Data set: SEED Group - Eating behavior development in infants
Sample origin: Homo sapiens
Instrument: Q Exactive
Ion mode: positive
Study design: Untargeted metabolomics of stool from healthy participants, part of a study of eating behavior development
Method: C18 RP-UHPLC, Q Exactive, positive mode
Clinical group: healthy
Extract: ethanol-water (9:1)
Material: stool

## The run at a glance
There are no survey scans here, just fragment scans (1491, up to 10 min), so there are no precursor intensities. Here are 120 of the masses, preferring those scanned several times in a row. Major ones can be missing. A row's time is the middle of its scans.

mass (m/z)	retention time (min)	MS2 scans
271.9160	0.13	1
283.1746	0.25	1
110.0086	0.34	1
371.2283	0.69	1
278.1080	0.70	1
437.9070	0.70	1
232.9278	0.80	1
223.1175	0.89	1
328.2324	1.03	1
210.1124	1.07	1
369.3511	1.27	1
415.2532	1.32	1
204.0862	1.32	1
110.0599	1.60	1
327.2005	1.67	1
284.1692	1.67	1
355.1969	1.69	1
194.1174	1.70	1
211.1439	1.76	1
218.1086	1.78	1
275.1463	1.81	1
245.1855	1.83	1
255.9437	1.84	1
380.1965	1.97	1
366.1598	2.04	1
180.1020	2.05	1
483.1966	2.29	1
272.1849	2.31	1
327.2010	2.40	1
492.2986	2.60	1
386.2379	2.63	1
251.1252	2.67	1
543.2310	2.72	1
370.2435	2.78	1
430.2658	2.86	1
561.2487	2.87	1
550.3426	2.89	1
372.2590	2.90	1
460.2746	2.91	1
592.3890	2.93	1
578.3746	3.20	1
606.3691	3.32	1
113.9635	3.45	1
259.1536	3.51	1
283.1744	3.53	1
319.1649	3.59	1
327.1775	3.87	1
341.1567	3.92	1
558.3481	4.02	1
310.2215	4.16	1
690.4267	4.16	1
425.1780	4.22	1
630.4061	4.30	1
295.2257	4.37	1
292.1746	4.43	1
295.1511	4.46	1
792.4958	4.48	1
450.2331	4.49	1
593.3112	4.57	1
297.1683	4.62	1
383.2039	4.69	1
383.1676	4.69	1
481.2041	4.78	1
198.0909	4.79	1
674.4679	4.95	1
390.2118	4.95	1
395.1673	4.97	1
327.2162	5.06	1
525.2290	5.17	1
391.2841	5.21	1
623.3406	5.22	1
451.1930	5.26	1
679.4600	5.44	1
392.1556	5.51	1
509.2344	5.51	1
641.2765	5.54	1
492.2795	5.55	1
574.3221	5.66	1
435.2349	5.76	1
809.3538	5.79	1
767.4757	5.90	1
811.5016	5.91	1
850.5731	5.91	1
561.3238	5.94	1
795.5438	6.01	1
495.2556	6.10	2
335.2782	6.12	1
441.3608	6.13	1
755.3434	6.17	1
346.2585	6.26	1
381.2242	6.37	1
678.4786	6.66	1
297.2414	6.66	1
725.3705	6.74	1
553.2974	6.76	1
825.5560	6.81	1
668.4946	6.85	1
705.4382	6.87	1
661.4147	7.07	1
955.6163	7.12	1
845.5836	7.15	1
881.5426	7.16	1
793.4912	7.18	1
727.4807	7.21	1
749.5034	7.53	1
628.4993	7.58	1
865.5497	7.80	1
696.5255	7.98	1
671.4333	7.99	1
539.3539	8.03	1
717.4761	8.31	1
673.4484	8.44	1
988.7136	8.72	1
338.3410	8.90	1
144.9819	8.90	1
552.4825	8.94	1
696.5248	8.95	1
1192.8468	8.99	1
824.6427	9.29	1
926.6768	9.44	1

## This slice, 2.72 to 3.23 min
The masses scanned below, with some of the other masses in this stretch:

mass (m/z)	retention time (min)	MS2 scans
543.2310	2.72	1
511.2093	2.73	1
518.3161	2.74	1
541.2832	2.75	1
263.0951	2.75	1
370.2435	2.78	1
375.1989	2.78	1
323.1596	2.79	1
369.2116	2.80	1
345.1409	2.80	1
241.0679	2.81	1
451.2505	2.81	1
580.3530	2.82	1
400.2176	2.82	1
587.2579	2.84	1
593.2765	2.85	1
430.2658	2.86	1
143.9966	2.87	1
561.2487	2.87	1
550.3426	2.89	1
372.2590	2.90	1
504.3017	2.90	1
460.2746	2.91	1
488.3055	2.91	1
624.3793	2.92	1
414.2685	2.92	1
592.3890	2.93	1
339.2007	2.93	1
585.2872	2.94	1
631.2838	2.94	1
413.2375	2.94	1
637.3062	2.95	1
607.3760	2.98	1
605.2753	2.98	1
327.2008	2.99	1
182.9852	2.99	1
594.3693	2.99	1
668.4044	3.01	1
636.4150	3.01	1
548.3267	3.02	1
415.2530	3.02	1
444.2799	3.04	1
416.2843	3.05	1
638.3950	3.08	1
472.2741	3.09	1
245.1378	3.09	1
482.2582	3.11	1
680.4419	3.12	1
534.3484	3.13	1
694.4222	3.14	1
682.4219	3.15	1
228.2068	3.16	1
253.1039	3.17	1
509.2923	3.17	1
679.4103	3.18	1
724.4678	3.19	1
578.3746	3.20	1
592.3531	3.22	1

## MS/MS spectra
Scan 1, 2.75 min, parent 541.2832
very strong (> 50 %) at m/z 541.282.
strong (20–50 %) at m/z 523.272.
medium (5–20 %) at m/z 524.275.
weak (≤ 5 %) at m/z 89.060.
Ion formula probably C22H46NaO13+. A better scan would help confirm this.
Assigned peaks: m/z 89.060 C4H9O2+ | m/z 523.272 C22H44NaO12+ (H2O lost) | m/z 541.282 C22H46NaO13+ (precursor)
Structure candidates for C22H46O13 [M+Na]+, most likely first: OCCOCCOCCOCCOCCOCCOCCOCCOCCOCCOCC(O)O (in silico), p=7% | OCCOCCOCCOCCOCCOCCOCCOCCOCCOCCOCCOO (in silico), p=5% | other, p=88%

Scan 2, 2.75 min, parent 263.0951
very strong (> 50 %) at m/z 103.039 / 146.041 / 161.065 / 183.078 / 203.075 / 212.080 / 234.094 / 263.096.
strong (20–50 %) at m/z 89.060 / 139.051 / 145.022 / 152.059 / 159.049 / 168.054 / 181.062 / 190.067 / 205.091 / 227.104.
Neutral losses: C2H4O2 to 203.075. Small ions: 103.039 C4H7O3+, 89.060 C4H9O2+. Commonly read as 89.060 (polyethylene glycol unit), though other structures fit.

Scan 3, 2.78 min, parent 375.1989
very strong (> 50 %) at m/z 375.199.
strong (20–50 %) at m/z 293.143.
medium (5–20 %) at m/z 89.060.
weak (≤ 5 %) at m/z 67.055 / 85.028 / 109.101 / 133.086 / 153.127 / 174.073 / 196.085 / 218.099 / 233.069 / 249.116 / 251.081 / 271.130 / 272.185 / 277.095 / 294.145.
The ion is C16H32NaO8+. This ion alone may not settle the call.

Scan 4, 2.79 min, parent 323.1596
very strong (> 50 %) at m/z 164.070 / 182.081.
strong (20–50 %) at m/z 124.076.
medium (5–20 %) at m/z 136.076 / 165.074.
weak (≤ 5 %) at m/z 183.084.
Ion formula probably C16H23N2O5+.
Assigned peaks: m/z 124.076 C7H10NO+ | m/z 136.076 C8H10NO+ | m/z 164.070 C9H10NO2+ | m/z 182.081 C9H12NO3+

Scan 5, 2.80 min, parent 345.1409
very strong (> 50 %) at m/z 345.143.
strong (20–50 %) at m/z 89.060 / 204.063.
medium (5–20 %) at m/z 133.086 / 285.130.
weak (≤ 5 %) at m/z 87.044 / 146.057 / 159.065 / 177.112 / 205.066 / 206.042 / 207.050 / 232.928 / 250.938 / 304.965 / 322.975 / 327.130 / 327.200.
Ion formula probably C16H22N2NaO5+.
Assigned peaks: m/z 87.044 C4H7O2+ | m/z 89.060 C4H9O2+ | m/z 146.057 C7H9NNaO+ | m/z 159.065 C7H11O4+ | m/z 177.112 C8H17O4+ | m/z 204.063 C9H11NNaO3+ | m/z 206.042 C8H9NNaO4+ | m/z 207.050 C8H10NNaO4+• | m/z 327.130 C16H20N2NaO4+ (H2O lost) | m/z 345.143 C16H22N2NaO5+ (precursor)

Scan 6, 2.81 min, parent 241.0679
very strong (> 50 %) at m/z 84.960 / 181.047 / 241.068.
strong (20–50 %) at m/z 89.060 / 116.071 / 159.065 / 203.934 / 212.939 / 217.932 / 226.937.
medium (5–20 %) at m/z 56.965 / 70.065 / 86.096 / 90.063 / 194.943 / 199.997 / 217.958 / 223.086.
Neutral losses: C2H4O2 to 181.047. Small ions: 89.060 C4H9O2+, 70.065 C4H8N+. Commonly read as 89.060 (polyethylene glycol unit), though other structures fit.

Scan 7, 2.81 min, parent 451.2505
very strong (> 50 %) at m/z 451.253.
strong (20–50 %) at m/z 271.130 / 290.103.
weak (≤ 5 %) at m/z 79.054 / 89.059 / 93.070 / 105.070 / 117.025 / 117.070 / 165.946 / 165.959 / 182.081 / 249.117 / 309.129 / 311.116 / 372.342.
Ion formula probably C20H36N4NaO6+. This ion alone may not settle the call.
Assigned peaks: m/z 79.054 C6H7+ | m/z 89.059 C4H9O2+ | m/z 93.070 C7H9+ | m/z 105.070 C8H9+ | m/z 117.070 C9H9+ | m/z 182.081 C9H12NO3+ | m/z 249.117 C6H18N4NaO5+ | m/z 451.253 C20H36N4NaO6+ (precursor)

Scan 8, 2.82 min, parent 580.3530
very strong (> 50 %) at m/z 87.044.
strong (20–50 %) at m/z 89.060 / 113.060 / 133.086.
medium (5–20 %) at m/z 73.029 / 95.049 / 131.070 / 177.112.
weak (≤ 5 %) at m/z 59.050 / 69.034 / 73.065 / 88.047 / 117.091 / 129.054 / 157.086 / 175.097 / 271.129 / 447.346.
Ion formula probably C24H54NO14+. Likely class: Organooxygen compounds.
Assigned peaks: m/z 73.029 C3H5O2+ | m/z 87.044 C4H7O2+ | m/z 89.060 C4H9O2+ | m/z 95.049 C6H7O+ | m/z 113.060 C6H9O2+ | m/z 131.070 C6H11O3+ | m/z 157.086 C8H13O3+ | m/z 177.112 C8H17O4+
Structure candidates for C24H50O14 [M+NH4]+, most likely first: OCCOCCOCCOCCOCCOCCOCCOCCOCCOCCOCCOCCOO, p=20% | OCCOCCOCCOCCOCCOCCOOCCOCCOCCOCCOCCOCCO, p=4% | other, p=76%

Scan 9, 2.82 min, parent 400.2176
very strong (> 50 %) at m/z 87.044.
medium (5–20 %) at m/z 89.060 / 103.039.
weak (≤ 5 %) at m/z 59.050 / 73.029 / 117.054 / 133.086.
Ion C16H34NO10+, likely [M+NH4]+ of C16H30O10; structure open. Likely class: Carboxylic acids and derivatives.
Assigned peaks: m/z 87.044 C4H7O2+ | m/z 89.060 C4H9O2+ | m/z 103.039 C4H7O3+
Structure candidates for C16H30O10 [M+NH4]+, most likely first: CC(=O)OCCOCCOCCOCCOCCOCCOCC(=O)O, p=21% | other, p=79%

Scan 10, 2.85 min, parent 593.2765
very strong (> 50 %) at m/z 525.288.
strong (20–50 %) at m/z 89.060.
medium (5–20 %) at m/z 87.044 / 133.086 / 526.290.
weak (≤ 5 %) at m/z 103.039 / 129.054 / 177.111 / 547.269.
Tentative formulas, best first: C31H45O9S+ 0.56. Top candidate: [M+H]+ of C31H44O9S. If C31H45O9S+: assigned ions: 547.269 C30H43O7S+, 103.039 C4H7O3+, 87.044 C4H7O2+.

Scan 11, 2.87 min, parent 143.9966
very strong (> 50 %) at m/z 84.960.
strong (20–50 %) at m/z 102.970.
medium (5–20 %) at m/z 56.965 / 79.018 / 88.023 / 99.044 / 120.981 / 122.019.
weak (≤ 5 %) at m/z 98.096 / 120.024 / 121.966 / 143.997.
Reads as inorganic or metal-containing ion.

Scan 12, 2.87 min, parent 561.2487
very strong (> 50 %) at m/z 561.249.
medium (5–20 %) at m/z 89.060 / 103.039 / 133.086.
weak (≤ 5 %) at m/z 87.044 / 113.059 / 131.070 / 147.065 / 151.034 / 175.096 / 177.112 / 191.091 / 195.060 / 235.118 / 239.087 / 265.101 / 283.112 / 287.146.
Tentative formulas, best first: C21H41N2O15+ 0.43. Small ions: 103.039 C4H7O3+, 89.060 C4H9O2+, 87.044 C4H7O2+. Commonly read as 89.060 (polyethylene glycol unit), though other structures fit.

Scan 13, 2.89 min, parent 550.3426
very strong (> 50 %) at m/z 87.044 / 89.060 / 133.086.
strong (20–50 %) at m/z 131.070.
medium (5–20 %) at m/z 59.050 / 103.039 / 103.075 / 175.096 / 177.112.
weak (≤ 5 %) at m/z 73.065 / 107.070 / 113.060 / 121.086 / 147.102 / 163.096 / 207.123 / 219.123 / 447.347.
Ion C23H52NO13+, likely [M+NH4]+ of C23H48O13; structure open.
Assigned peaks: m/z 59.050 C3H7O+ | m/z 87.044 C4H7O2+ | m/z 89.060 C4H9O2+ | m/z 103.039 C4H7O3+ | m/z 103.075 C5H11O2+ | m/z 131.070 C6H11O3+ | m/z 163.096 C7H15O4+ | m/z 175.096 C8H15O4+ | m/z 177.112 C8H17O4+ | m/z 219.123 C10H19O5+

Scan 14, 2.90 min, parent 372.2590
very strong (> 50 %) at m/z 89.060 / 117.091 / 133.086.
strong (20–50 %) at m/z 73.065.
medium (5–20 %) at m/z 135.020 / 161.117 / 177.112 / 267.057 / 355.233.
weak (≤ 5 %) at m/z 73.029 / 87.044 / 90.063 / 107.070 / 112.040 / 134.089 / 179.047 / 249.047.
[M+NH4]+ of C16H34O8, probably CCOCCOCCOCCOCCOCCOCCOCCO. Likely class: Organooxygen compounds.
Assigned peaks: m/z 73.065 C4H9O+ (*CCOCC) | m/z 87.044 C4H7O2+ | m/z 89.060 C4H9O2+ | m/z 117.091 C6H13O2+ (*CCOCCOCC) | m/z 161.117 C8H17O3+ (*CCOCCOCCOCC) | m/z 177.112 C8H17O4+ | m/z 355.233 C16H35O8+ (NH3 lost)
Structure candidates for C16H34O8 [M+NH4]+, most likely first: CCOCCOCCOCCOCCOCCOCCOCCO, p=73% | other, p=27%

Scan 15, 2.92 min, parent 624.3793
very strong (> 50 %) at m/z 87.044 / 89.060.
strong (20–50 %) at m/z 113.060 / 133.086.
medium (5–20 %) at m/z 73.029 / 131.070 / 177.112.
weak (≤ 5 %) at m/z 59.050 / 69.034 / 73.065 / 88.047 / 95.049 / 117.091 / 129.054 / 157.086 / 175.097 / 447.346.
Small ions: 89.060 C4H9O2+, 87.044 C4H7O2+, 73.029 C3H5O2+. Commonly read as 89.060 (polyethylene glycol unit), though other structures fit.

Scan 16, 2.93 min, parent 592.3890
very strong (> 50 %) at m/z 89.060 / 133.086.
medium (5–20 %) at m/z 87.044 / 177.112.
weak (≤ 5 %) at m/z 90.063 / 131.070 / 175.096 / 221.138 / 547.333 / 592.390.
Ion C26H58NO13+, likely [M+NH4]+ of C26H54O13; structure open. Likely class: Organooxygen compounds.
Assigned peaks: m/z 87.044 C4H7O2+ | m/z 89.060 C4H9O2+ | m/z 177.112 C8H17O4+ | m/z 592.390 C26H58NO13+ (precursor)
Structure candidates for C26H54O13 [M+NH4]+, most likely first: CCOCCOCCOCCOCCOCCOCCOCCOCCOCCOCCOCCOCCO, p=43% | OCCOCCOCCOCCOCCOCCCCOCCOCCOCCOCCOCCOCCO, p=5% | other, p=52%

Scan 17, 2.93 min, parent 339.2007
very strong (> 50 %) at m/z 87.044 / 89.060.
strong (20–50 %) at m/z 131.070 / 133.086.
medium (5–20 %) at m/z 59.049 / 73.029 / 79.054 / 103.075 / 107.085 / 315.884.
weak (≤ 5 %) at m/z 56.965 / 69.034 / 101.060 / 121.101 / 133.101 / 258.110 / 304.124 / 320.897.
Ion C15H31O8+, likely [M+H]+ of C15H30O8; structure open.
Assigned peaks: m/z 59.049 C3H7O+ | m/z 73.029 C3H5O2+ | m/z 79.054 C6H7+ | m/z 87.044 C4H7O2+ | m/z 89.060 C4H9O2+ | m/z 103.075 C5H11O2+ | m/z 107.085 C8H11+ | m/z 121.101 C9H13+ | m/z 131.070 C6H11O3+
Structure candidates for C15H30O8 [M+H]+, most likely first: COCCOCCOCCOCCOCCOCCC(=O)OC, p=32% | other, p=68%

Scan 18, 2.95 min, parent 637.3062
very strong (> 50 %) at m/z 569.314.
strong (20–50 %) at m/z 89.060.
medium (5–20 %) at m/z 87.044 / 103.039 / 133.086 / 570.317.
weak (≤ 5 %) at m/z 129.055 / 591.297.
Tentative formulas, best first: C33H49O10S+ 0.15. Small ions: 103.039 C4H7O3+, 89.060 C4H9O2+, 87.044 C4H7O2+. Commonly read as 89.060 (polyethylene glycol unit), though other structures fit.

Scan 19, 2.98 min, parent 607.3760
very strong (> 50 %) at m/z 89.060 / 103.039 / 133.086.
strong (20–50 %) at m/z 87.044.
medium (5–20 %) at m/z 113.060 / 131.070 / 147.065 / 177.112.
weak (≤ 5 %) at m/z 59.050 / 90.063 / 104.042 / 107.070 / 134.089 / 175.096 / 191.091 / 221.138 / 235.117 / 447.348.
Small ions: 103.039 C4H7O3+, 89.060 C4H9O2+, 87.044 C4H7O2+. Commonly read as 89.060 (polyethylene glycol unit), though other structures fit.

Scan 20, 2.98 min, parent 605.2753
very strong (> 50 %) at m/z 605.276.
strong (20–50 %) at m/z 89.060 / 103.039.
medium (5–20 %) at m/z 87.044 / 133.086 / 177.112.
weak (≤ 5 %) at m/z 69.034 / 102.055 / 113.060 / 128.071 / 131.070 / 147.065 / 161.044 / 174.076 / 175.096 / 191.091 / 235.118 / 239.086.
Tentative formulas, best first: C23H45N2O16+ 0.38. Small ions: 128.071 C6H10NO2+, 103.039 C4H7O3+, 102.055 C4H8NO2+, 89.060 C4H9O2+, 87.044 C4H7O2+. Commonly read as 89.060 (polyethylene glycol unit), though other structures fit.

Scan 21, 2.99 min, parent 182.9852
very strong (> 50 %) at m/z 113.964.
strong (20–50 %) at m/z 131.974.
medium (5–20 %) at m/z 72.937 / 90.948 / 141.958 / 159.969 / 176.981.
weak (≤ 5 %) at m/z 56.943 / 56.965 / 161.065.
Reads as inorganic or metal-containing ion.

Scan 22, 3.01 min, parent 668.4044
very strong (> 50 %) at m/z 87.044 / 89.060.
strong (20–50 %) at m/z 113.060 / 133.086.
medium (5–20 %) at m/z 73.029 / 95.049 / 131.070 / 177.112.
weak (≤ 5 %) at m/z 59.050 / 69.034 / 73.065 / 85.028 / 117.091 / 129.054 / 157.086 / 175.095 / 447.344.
Ion formula probably C28H62NO16+. This ion alone may not settle the call.
Assigned peaks: m/z 73.029 C3H5O2+ | m/z 73.065 C4H9O+ | m/z 87.044 C4H7O2+ | m/z 89.060 C4H9O2+ | m/z 95.049 C6H7O+ | m/z 113.060 C6H9O2+ | m/z 117.091 C6H13O2+ | m/z 129.054 C6H9O3+ | m/z 131.070 C6H11O3+ | m/z 177.112 C8H17O4+

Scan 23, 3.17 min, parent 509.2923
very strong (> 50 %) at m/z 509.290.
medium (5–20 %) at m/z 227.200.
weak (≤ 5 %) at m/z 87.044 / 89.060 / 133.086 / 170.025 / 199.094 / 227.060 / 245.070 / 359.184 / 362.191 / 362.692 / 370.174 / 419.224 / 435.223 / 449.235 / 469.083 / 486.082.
Small ions: 89.060 C4H9O2+, 87.044 C4H7O2+. Commonly read as 89.060 (polyethylene glycol unit), though other structures fit.

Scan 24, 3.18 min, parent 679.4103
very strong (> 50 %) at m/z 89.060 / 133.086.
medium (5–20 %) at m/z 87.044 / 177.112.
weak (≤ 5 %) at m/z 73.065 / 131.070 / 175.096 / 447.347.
[M+H]+ of C30H62O16, probably HO-PEG15-OH, OCCOCCOCCOCCOCCOCCOCCOCCOCCOCCOCCOCCOCCOCCOCCO. Likely class: Organooxygen compounds.
Assigned peaks: m/z 87.044 C4H7O2+ | m/z 89.060 C4H9O2+ (*CCOCCO) | m/z 131.070 C6H11O3+ | m/z 177.112 C8H17O4+ (*CCOCCOCCOCCO)
Structure candidates for C30H62O16 [M+H]+, most likely first: HO-PEG15-OH, OCCOCCOCCOCCOCCOCCOCCOCCOCCOCCOCCOCCOCCOCCOCCO, p=86% | other, p=14%

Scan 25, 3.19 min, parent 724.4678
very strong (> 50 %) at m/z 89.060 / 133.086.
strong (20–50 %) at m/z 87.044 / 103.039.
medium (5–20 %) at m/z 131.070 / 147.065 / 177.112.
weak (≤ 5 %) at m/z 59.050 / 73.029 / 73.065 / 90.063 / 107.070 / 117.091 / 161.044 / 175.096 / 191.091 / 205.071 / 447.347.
Ion formula probably C32H70NO16+.
Assigned peaks: m/z 87.044 C4H7O2+ | m/z 89.060 C4H9O2+ | m/z 103.039 C4H7O3+ | m/z 131.070 C6H11O3+ | m/z 147.065 C6H11O4+ | m/z 161.044 C6H9O5+ | m/z 177.112 C8H17O4+ | m/z 191.091 C8H15O5+
Structure candidates for C32H66O16 [M+NH4]+, most likely first: OCCOCCOCCOCCOCCOCCOCCOCCCCOCCOCCOCCOCCOCCOCCOCCO (in silico), p=11% | CCOCCOCCOCCOCCOCCOCCOCCOCCOCCOCCOCCOCCOCCOCCOCCO, p=4% | other, p=85%

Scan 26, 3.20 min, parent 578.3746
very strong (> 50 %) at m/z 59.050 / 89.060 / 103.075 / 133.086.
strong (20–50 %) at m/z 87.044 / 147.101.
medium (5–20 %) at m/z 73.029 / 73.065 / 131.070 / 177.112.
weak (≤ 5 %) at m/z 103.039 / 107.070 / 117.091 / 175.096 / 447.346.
[M+NH4]+ of C25H52O13, probably COCCOCCOCCOCCOCCOCCOCCOCCOCCOCCOCCOCCO. Likely class: Organooxygen compounds.
Assigned peaks: m/z 59.050 C3H7O+ | m/z 73.029 C3H5O2+ | m/z 73.065 C4H9O+ | m/z 87.044 C4H7O2+ | m/z 89.060 C4H9O2+ | m/z 103.039 C4H7O3+ | m/z 103.075 C5H11O2+ (*CCOCCOC) | m/z 117.091 C6H13O2+ | m/z 131.070 C6H11O3+ | m/z 147.101 C7H15O3+ (*CCOCCOCCOC) | m/z 177.112 C8H17O4+
Structure candidates for C25H52O13 [M+NH4]+, most likely first: COCCOCCOCCOCCOCCOCCOCCOCCOCCOCCOCCOCCO, p=73% | other, p=27%

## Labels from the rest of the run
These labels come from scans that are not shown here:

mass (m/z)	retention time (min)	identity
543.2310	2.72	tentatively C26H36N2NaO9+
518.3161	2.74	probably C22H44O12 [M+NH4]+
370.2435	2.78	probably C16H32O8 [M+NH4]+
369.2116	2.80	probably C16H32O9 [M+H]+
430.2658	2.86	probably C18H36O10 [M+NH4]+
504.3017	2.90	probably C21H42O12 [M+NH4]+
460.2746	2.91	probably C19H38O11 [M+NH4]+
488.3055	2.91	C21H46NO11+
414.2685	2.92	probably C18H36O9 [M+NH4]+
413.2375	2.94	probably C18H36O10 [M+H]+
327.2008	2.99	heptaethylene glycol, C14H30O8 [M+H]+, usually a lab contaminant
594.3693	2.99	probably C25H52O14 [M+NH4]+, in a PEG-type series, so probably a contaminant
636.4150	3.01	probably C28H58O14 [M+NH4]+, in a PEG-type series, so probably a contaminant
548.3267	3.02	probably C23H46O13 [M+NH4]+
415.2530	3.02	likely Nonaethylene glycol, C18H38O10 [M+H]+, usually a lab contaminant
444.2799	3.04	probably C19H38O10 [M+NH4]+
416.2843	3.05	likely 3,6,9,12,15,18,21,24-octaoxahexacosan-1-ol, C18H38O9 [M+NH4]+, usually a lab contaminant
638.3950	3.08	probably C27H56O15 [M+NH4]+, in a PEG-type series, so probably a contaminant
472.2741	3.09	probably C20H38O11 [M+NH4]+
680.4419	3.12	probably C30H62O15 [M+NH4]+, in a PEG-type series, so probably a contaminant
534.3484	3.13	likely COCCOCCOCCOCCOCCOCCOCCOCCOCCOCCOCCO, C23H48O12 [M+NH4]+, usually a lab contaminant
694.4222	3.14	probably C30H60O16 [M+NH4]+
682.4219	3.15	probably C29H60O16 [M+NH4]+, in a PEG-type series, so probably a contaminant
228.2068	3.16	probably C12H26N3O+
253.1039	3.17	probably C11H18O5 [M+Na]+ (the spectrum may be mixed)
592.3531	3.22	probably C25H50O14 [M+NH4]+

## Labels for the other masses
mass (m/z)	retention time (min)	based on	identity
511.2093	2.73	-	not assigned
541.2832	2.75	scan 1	tentatively C22H46NaO13+
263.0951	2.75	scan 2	not assigned
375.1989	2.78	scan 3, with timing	probably [M+Na]+ of the molecule that gives 370.2435 (C16H32O8)
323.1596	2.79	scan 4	tentatively C16H23N2O5+
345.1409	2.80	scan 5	tentatively C16H22N2NaO5+
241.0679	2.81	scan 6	not assigned
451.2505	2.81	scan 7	tentatively C20H36N4NaO6+
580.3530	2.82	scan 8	tentatively C24H54NO14+
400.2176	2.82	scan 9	probably C16H30O10 [M+NH4]+
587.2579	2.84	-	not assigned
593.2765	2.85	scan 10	not assigned
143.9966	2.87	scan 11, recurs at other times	probably an inorganic or metal-containing ion (perhaps background, or a peak's tail)
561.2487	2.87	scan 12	not assigned
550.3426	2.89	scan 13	probably C23H48O13 [M+NH4]+, in a PEG-type series, so probably a contaminant
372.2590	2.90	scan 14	likely CCOCCOCCOCCOCCOCCOCCOCCO, C16H34O8 [M+NH4]+, usually a lab contaminant
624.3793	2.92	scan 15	not assigned
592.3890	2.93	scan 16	probably C26H54O13 [M+NH4]+, in a PEG-type series, so probably a contaminant
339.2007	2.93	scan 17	probably C15H30O8 [M+H]+
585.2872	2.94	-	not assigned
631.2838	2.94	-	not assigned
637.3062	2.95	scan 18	not assigned
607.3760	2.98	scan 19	not assigned
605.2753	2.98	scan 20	not assigned
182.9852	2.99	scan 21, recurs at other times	probably an inorganic or metal-containing ion (perhaps background, or a peak's tail)
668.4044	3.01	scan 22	tentatively C28H62NO16+
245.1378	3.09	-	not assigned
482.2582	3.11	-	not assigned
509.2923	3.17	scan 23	not assigned
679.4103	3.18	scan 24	likely HO-PEG15-OH, C30H62O16 [M+H]+, usually a lab contaminant
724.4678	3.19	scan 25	tentatively C32H70NO16+, in a PEG-type series, so probably a contaminant
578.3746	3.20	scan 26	likely COCCOCCOCCOCCOCCOCCOCCOCCOCCOCCOCCOCCO, C25H52O13 [M+NH4]+, usually a lab contaminant

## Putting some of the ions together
- At 2.78 min, 2 masses probably come from one molecule, C16H32O8: 370.2435 [M+NH4]+ and 375.1989 [M+Na]+.